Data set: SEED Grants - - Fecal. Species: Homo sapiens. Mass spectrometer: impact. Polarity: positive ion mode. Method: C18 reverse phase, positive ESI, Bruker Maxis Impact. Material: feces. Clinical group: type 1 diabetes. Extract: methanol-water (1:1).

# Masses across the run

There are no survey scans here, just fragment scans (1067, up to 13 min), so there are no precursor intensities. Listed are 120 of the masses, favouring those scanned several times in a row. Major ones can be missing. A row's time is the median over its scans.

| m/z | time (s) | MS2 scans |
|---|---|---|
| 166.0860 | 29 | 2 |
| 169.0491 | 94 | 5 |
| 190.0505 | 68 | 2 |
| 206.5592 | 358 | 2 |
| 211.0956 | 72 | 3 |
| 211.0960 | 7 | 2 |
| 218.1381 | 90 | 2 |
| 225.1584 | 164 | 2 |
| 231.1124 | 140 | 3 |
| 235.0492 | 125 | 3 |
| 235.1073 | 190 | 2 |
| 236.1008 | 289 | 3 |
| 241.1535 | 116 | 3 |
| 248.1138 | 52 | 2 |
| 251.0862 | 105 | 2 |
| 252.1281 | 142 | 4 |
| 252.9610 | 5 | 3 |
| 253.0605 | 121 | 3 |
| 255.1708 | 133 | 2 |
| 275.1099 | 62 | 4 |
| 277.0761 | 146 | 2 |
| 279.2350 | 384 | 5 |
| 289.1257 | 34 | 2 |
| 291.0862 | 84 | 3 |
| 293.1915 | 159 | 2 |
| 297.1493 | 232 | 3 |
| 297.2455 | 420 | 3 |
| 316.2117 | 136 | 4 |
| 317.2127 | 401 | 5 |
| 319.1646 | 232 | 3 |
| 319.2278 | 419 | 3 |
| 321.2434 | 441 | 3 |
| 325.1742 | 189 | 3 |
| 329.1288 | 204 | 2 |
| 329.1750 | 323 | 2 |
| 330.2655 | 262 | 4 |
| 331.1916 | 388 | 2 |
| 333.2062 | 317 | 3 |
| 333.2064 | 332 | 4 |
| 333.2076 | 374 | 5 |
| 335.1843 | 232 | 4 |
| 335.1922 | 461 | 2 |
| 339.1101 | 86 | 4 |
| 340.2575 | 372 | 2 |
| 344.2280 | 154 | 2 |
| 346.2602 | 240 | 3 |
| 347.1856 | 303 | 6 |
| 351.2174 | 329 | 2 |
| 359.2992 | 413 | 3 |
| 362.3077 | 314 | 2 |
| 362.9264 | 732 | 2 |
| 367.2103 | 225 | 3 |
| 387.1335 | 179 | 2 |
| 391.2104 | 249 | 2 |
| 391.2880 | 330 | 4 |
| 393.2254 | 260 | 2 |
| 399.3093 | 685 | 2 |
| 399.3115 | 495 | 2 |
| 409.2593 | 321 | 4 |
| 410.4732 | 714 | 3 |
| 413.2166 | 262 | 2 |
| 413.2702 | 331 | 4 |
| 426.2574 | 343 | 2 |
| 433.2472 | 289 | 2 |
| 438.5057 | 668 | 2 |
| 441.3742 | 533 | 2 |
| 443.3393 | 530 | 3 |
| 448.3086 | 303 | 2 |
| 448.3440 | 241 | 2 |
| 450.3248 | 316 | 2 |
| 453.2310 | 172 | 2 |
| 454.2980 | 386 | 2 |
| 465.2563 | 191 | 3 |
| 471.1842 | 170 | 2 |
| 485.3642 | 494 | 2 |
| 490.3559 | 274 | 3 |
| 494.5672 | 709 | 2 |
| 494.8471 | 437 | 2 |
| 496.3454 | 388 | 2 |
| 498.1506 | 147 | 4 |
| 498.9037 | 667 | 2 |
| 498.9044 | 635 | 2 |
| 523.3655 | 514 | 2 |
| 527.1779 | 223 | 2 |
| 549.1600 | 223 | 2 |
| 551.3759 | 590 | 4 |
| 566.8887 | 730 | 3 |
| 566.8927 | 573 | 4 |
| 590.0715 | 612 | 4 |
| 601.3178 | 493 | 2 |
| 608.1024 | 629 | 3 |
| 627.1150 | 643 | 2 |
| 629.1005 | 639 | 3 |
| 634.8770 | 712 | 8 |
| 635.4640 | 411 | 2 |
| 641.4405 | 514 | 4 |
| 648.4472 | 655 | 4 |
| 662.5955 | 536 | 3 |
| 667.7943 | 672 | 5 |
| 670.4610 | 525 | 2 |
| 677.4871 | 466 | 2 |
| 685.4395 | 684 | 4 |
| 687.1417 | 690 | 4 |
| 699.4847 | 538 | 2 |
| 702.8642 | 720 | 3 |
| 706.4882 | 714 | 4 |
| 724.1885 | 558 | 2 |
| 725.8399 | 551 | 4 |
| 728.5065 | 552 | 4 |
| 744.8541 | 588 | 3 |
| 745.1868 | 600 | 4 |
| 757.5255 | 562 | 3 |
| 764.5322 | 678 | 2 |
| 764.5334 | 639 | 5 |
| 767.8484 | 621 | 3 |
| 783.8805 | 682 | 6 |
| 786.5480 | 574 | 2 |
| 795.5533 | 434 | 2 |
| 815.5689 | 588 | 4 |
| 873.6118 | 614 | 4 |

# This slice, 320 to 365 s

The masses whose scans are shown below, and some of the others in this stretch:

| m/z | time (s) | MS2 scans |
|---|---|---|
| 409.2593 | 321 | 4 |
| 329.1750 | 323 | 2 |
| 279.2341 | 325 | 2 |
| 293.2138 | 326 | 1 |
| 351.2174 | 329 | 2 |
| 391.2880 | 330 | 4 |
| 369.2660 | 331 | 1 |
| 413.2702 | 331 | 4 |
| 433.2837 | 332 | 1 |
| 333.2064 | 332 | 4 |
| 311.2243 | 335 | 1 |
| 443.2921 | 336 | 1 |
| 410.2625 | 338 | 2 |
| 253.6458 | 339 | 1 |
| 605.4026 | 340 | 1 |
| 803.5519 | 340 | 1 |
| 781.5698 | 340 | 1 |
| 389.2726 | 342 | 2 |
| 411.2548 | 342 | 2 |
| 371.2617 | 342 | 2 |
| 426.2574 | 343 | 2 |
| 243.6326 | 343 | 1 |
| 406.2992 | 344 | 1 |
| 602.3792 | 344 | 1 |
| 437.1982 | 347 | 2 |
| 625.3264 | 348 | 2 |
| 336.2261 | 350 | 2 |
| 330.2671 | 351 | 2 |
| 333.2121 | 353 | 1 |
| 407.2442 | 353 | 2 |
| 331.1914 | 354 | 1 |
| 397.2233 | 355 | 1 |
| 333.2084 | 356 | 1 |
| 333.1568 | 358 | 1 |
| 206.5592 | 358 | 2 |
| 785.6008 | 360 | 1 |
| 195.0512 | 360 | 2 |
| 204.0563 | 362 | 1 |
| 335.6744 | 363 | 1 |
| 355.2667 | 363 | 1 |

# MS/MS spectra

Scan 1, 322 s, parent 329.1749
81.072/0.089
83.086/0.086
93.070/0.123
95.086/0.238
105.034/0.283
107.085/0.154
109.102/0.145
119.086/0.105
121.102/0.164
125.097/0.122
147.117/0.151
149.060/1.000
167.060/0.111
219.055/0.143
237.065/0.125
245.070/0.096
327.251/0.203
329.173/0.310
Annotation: By mass alone: 121.102 C9H13+, 83.086 C6H11+, 81.072 C6H9+. Candidate ion formulas, none certain: C20H25O4+ 0.08. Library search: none.

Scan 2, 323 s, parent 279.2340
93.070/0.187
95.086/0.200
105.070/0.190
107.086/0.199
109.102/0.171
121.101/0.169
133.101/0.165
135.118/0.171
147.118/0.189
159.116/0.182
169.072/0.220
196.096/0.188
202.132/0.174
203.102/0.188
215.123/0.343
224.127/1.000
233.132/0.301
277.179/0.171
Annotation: Fragments: 147.118 C11H15+, 107.086 C8H11+, 105.070 C8H9+, 95.086 C7H11+. Tentative composition C18H31O2+. Much of the strong signal is not assigned to this ion.

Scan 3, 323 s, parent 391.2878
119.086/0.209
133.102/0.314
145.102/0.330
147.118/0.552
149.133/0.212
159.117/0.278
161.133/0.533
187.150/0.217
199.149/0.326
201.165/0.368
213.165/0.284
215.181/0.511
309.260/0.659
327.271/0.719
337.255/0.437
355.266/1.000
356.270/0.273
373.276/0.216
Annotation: Losses: H4O2 (two waters) to 355.266. [M+H]+ of 12-Ketolithocholic acid (C24H38O4); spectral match. CC(CCC(=O)O)C1CCC2C3CCC4CC(O)CCC4(C)C3CC(=O)C12C No standard was run, so an isomer is possible. Compound class: Lipids and lipid-like molecules / Steroids and steroid derivatives.

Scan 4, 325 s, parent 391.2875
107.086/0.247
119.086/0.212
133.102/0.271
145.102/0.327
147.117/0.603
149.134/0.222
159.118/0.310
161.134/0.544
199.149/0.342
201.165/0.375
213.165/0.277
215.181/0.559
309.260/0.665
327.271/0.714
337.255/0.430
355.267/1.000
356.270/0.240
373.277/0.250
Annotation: Losses: H4O2 (two waters) to 355.267. 12-Ketolithocholic acid, C24H38O4, [M+H]+, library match (level 2). SMILES CC(CCC(=O)O)C1CCC2C3CCC4CC(O)CCC4(C)C3CC(=O)C12C No standard was run, so an isomer is possible. Class: Lipids and lipid-like molecules / Steroids and steroid derivatives.

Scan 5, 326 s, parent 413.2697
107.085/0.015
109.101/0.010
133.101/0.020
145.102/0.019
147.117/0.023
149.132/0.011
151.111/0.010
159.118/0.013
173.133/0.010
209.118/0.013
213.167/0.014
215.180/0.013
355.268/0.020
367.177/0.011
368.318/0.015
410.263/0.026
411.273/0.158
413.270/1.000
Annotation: Appears at about the same time as scan 3, and together they fit one molecule, C24H38O4, as [M+H]+ there and [M+Na]+ here. That would make the ion C24H38NaO4+.

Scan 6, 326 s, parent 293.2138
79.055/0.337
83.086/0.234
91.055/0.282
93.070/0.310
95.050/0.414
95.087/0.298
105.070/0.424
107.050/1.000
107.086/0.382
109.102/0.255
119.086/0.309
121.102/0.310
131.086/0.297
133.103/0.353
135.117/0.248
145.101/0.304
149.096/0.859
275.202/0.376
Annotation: Assigned ions: 149.096 C10H13O+, 107.050 C7H7O+, 105.070 C8H9+. Composition C18H29O3+; not identified further. Estimated probability 1.00.

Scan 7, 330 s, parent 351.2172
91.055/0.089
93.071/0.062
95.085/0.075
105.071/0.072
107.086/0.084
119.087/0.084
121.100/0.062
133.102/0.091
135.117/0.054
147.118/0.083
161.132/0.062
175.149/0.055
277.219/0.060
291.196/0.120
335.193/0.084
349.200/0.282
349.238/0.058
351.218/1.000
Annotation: Precursor loses C2H4O2 to 291.196. Fragments: 291.196 C18H27O3+, 133.102 C10H13+. Tentative composition C20H31O5+. Estimated probability 0.69.

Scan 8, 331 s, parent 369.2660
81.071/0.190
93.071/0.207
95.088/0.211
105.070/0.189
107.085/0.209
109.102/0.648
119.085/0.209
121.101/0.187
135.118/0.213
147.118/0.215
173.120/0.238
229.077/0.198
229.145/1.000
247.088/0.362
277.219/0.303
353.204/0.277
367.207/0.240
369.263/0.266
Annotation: Assigned product ions: 277.219 C18H29O2+, 229.145 C12H21O4+, 173.120 C9H17O3+, 109.102 C8H13+. Ion C21H37O5+, likely [M+H]+ of C21H36O5; structure open. Estimated probability 0.76.

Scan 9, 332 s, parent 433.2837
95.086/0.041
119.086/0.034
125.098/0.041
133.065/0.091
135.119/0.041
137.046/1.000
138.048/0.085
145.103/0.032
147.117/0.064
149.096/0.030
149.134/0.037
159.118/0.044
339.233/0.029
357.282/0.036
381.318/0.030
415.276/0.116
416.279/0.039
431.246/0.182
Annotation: Candidate ion formulas, none certain: C23H37N4O4+ 0.35; C28H37N2O2+ 0.09. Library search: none.

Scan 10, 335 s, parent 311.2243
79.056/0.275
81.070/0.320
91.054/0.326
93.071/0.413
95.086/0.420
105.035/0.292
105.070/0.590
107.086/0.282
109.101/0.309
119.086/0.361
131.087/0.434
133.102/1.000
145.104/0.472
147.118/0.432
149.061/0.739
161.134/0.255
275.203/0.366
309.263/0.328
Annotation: Fragments: 149.061 C9H9O2+, 147.118 C11H15+, 133.102 C10H13+, 131.087 C10H11+, 105.070 C8H9+, 95.086 C7H11+. Tentative composition C18H31O4+. Estimated probability 0.78.

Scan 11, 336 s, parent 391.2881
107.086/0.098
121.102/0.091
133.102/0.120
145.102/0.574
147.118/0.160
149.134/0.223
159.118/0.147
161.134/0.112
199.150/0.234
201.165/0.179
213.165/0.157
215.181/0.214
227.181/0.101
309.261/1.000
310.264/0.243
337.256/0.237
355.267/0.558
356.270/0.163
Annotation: Losses: H4O2 (two waters) to 355.267. 12-Ketolithocholic acid, C24H38O4, [M+H]+, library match (level 2). SMILES C1(=O)CC2C(CCC3CC(O)CCC32C)C2CCC(C(C)CCC(=O)O)C12C. Class: Lipids and lipid-like molecules / Steroids and steroid derivatives.

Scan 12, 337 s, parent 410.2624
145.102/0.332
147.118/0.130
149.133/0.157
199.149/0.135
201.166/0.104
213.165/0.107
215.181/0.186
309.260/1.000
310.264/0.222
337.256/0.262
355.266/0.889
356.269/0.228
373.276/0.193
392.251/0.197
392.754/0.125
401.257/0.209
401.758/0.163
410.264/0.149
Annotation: Precursor loses H2O to 392.251. By mass alone: 149.133 C11H17+. Formula: undetermined. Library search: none.

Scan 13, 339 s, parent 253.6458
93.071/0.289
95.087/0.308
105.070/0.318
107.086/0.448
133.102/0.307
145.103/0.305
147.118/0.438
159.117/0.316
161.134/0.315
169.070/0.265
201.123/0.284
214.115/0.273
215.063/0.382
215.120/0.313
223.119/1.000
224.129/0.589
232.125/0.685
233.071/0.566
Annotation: Formula: undetermined. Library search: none.

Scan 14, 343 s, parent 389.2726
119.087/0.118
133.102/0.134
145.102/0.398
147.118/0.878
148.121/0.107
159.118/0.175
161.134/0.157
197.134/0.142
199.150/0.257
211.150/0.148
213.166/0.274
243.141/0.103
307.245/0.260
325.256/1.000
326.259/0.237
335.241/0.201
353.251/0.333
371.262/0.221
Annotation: Precursor loses H2O to 371.262, 2 H2O to 353.251, 3 H2O to 335.241, CH2O2 + H2O to 325.256. Assigned product ions: 325.256 C23H33O+, 147.118 C11H15+. Tentatively 3,12-Diketocholanic acid, CC(CCC(=O)O)C1CCC2C3CCC4CC(=O)CCC4(C)C3CC(=O)C12C (C24H36O4, [M+H]+). Estimated probability 0.69. Likely class: Steroids and steroid derivatives.
Chance of each structure for C24H36O4 [M+H]+: 69% 3,12-Diketocholanic acid, CC(CCC(=O)O)C1CCC2C3CCC4CC(=O)CCC4(C)C3CC(=O)C12C | 3% 7,12-Dioxo-5beta-cholan-24-oic acid, CC(CCC(=O)O)C1CCC2C3C(=O)CC4CCCCC4(C)C3CC(=O)C12C | 28% other

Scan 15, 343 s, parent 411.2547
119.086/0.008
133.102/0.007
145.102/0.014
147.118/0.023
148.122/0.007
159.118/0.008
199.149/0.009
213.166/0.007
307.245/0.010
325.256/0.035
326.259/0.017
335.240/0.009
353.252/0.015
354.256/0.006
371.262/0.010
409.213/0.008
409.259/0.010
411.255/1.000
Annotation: Appears at about the same time as scan 14, and the two masses fit one molecule, C24H36O4, as [M+H]+ there and [M+Na]+ here. Precursor loses C3H2O3 to 325.256. Tentatively 3,12-Diketocholanic acid, CC(CCC(=O)O)C1CCC2C3CCC4CC(=O)CCC4(C)C3CC(=O)C12C or a related isomer (C24H36O4, [M+Na]+). Estimated probability 0.50. Likely class: Steroids and steroid derivatives. A better scan would help confirm this.
Chance of each structure for C24H36O4 [M+Na]+: 36% 3,12-Diketocholanic acid, CC(CCC(=O)O)C1CCC2C3CCC4CC(=O)CCC4(C)C3CC(=O)C12C | 5% 3,7-Diketocholanic acid, CC(CCC(=O)O)C1CCC2C3C(=O)CC4CC(=O)CCC4(C)C3CCC12C | 59% other

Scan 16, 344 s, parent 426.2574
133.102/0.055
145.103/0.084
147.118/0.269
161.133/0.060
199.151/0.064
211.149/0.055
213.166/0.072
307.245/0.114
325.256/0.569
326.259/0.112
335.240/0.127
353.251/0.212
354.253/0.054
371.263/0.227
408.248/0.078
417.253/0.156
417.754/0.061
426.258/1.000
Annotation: Precursor loses H2O to 408.248. Candidate ion formulas, none certain: C27H37ClNO+ 0.27. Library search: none.

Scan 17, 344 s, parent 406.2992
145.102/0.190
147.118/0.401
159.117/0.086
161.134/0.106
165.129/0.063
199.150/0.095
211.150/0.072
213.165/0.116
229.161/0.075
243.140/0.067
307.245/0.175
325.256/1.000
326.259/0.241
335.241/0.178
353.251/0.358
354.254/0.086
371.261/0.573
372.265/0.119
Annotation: Appears at about the same time as scan 14, and the two masses fit one molecule, C24H36O4, as [M+H]+ there and [M+NH4]+ here. Precursor loses H2O + NH3 to 371.261. Tentatively 3,12-Diketocholanic acid, CC(CCC(=O)O)C1CCC2C3CCC4CC(=O)CCC4(C)C3CC(=O)C12C or a related isomer (C24H36O4, [M+NH4]+). Estimated probability 0.50. Likely class: Steroids and steroid derivatives. This ion alone may not settle the call.

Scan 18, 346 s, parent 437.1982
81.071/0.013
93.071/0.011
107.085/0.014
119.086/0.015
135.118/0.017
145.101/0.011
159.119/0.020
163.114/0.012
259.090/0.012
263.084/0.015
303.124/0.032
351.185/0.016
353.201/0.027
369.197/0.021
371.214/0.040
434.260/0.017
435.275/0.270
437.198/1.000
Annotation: Tentative composition C24H30NaO6+. A better scan would help confirm this.

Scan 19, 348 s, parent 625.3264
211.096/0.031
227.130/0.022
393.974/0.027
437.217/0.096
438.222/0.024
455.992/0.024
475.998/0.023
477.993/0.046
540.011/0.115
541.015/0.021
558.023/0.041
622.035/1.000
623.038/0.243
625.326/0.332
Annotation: Tentative composition C30H50NaO12+. This ion alone may not settle the call. Much of the strong signal is not assigned to this ion.

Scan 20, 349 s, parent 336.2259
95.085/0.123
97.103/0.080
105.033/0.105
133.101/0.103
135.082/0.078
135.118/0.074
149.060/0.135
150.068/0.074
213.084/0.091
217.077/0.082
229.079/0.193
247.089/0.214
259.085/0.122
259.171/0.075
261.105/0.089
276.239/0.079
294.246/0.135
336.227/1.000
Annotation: By mass alone: 135.118 C10H15+, 97.103 C7H13+. Formula: undetermined. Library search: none.

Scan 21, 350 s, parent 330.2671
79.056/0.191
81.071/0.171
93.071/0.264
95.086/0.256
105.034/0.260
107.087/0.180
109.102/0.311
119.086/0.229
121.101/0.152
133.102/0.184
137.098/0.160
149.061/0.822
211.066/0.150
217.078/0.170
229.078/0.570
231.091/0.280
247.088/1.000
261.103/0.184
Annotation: Peaks explained: 149.061 C9H9O2+, 109.102 C8H13+, 105.034 C7H5O+, 93.071 C7H9+. Ion C18H36NO4+, likely [M+NH4]+ of C18H32O4; structure open. Estimated probability 0.71.

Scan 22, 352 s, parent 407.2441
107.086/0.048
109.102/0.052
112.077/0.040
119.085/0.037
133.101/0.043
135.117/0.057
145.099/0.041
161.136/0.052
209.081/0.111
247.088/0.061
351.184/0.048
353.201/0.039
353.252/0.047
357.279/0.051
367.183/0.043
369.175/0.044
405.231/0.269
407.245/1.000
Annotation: By mass alone: 109.102 C8H13+, 107.086 C8H11+. Formula: undetermined. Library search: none.

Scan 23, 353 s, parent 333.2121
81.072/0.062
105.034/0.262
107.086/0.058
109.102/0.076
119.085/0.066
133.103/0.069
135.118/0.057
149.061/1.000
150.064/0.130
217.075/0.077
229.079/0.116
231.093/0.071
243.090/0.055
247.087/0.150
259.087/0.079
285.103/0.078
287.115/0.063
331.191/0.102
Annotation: Tentative composition C20H29O4+. A better scan would help confirm this. Estimated probability 0.78.

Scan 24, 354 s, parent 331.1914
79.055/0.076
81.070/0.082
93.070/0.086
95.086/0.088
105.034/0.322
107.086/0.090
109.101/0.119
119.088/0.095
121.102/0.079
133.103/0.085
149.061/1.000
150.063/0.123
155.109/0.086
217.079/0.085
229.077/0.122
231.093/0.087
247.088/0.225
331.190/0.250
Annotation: Assigned ions: 149.061 C9H9O2+, 119.088 C9H11+, 109.101 C8H13+, 105.034 C7H5O+. Ion C20H27O4+, likely [M+H]+ of C20H26O4; structure open. Estimated probability 0.71.

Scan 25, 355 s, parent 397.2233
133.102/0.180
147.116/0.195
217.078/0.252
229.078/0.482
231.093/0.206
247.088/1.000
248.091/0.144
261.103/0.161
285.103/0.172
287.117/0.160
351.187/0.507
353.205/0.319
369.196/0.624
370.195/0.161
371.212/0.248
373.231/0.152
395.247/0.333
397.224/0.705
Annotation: Tentative composition C19H34NaO7+. This spectrum alone may not be enough to confirm it. Much of the strong signal is not assigned to this ion.

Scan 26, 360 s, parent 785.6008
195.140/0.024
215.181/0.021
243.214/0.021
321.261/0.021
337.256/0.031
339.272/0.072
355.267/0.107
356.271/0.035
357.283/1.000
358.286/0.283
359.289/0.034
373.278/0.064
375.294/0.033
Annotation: Composition C48H81O8+; not identified further. A better scan would help confirm this. Estimated probability 0.96.

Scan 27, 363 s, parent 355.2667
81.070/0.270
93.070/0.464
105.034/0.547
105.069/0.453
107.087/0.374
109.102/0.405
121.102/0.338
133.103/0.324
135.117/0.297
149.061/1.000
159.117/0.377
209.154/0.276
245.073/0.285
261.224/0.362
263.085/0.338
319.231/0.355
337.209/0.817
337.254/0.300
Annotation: Precursor loses H2O to 337.254. Assigned ions: 149.061 C9H9O2+, 105.034 C7H5O+, 93.070 C7H9+. Tentative composition C24H35O2+. Estimated probability 0.75.

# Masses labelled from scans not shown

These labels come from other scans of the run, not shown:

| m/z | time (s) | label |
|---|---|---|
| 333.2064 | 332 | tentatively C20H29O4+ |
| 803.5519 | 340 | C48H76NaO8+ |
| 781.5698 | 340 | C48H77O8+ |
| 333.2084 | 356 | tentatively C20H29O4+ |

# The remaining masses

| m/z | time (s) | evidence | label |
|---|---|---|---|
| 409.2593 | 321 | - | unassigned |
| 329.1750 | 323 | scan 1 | unassigned |
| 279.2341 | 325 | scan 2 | tentatively C18H31O2+ (the spectrum may be mixed) |
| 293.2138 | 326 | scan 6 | C18H29O3+ |
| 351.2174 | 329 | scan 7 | tentatively C20H31O5+ |
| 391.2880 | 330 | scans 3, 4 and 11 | putatively 12-Ketolithocholic acid, C24H38O4 [M+H]+ |
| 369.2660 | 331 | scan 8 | probably C21H36O5 [M+H]+ |
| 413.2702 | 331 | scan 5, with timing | probably [M+Na]+ of the molecule that gives 391.2880 (putatively 12-Ketolithocholic acid) |
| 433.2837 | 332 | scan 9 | unassigned |
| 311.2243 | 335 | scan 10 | tentatively C18H31O4+ |
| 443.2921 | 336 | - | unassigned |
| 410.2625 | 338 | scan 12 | unassigned |
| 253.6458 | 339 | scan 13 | unassigned |
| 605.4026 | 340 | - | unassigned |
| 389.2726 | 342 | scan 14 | tentatively 3,12-Diketocholanic acid, C24H36O4 [M+H]+ |
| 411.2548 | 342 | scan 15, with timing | probably [M+Na]+ of the molecule that gives 389.2726 (tentatively 3,12-Diketocholanic acid) |
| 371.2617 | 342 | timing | probably [M+H-H2O]+ of the molecule that gives 389.2726 (tentatively 3,12-Diketocholanic acid) |
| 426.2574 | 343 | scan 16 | unassigned |
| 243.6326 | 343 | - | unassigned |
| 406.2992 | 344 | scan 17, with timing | probably [M+NH4]+ of the molecule that gives 389.2726 (tentatively 3,12-Diketocholanic acid) |
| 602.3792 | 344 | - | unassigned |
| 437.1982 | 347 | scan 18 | tentatively C24H30NaO6+ |
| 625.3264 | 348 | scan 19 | tentatively C30H50NaO12+ (the spectrum may be mixed) |
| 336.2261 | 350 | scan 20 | unassigned |
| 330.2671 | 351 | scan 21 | probably C18H32O4 [M+NH4]+ |
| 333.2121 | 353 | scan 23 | tentatively C20H29O4+ |
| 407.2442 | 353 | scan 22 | unassigned |
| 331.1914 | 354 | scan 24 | probably C20H26O4 [M+H]+ |
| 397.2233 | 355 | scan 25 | tentatively C19H34NaO7+ (the spectrum may be mixed) |
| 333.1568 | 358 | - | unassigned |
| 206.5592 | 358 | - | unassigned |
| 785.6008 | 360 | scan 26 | probably C48H81O8+ |
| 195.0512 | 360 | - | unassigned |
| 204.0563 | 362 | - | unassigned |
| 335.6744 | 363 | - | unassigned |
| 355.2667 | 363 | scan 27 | tentatively C24H35O2+ |

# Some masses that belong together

- At 330 s, 2 masses probably come from one molecule, putatively 12-Ketolithocholic acid (C24H38O4): 391.2880 [M+H]+ and 413.2702 [M+Na]+.
- At 342 s, 4 masses probably come from one molecule, tentatively 3,12-Diketocholanic acid (C24H36O4): 389.2726 [M+H]+, 411.2548 [M+Na]+, 406.2992 [M+NH4]+ and 371.2617 [M+H-H2O]+.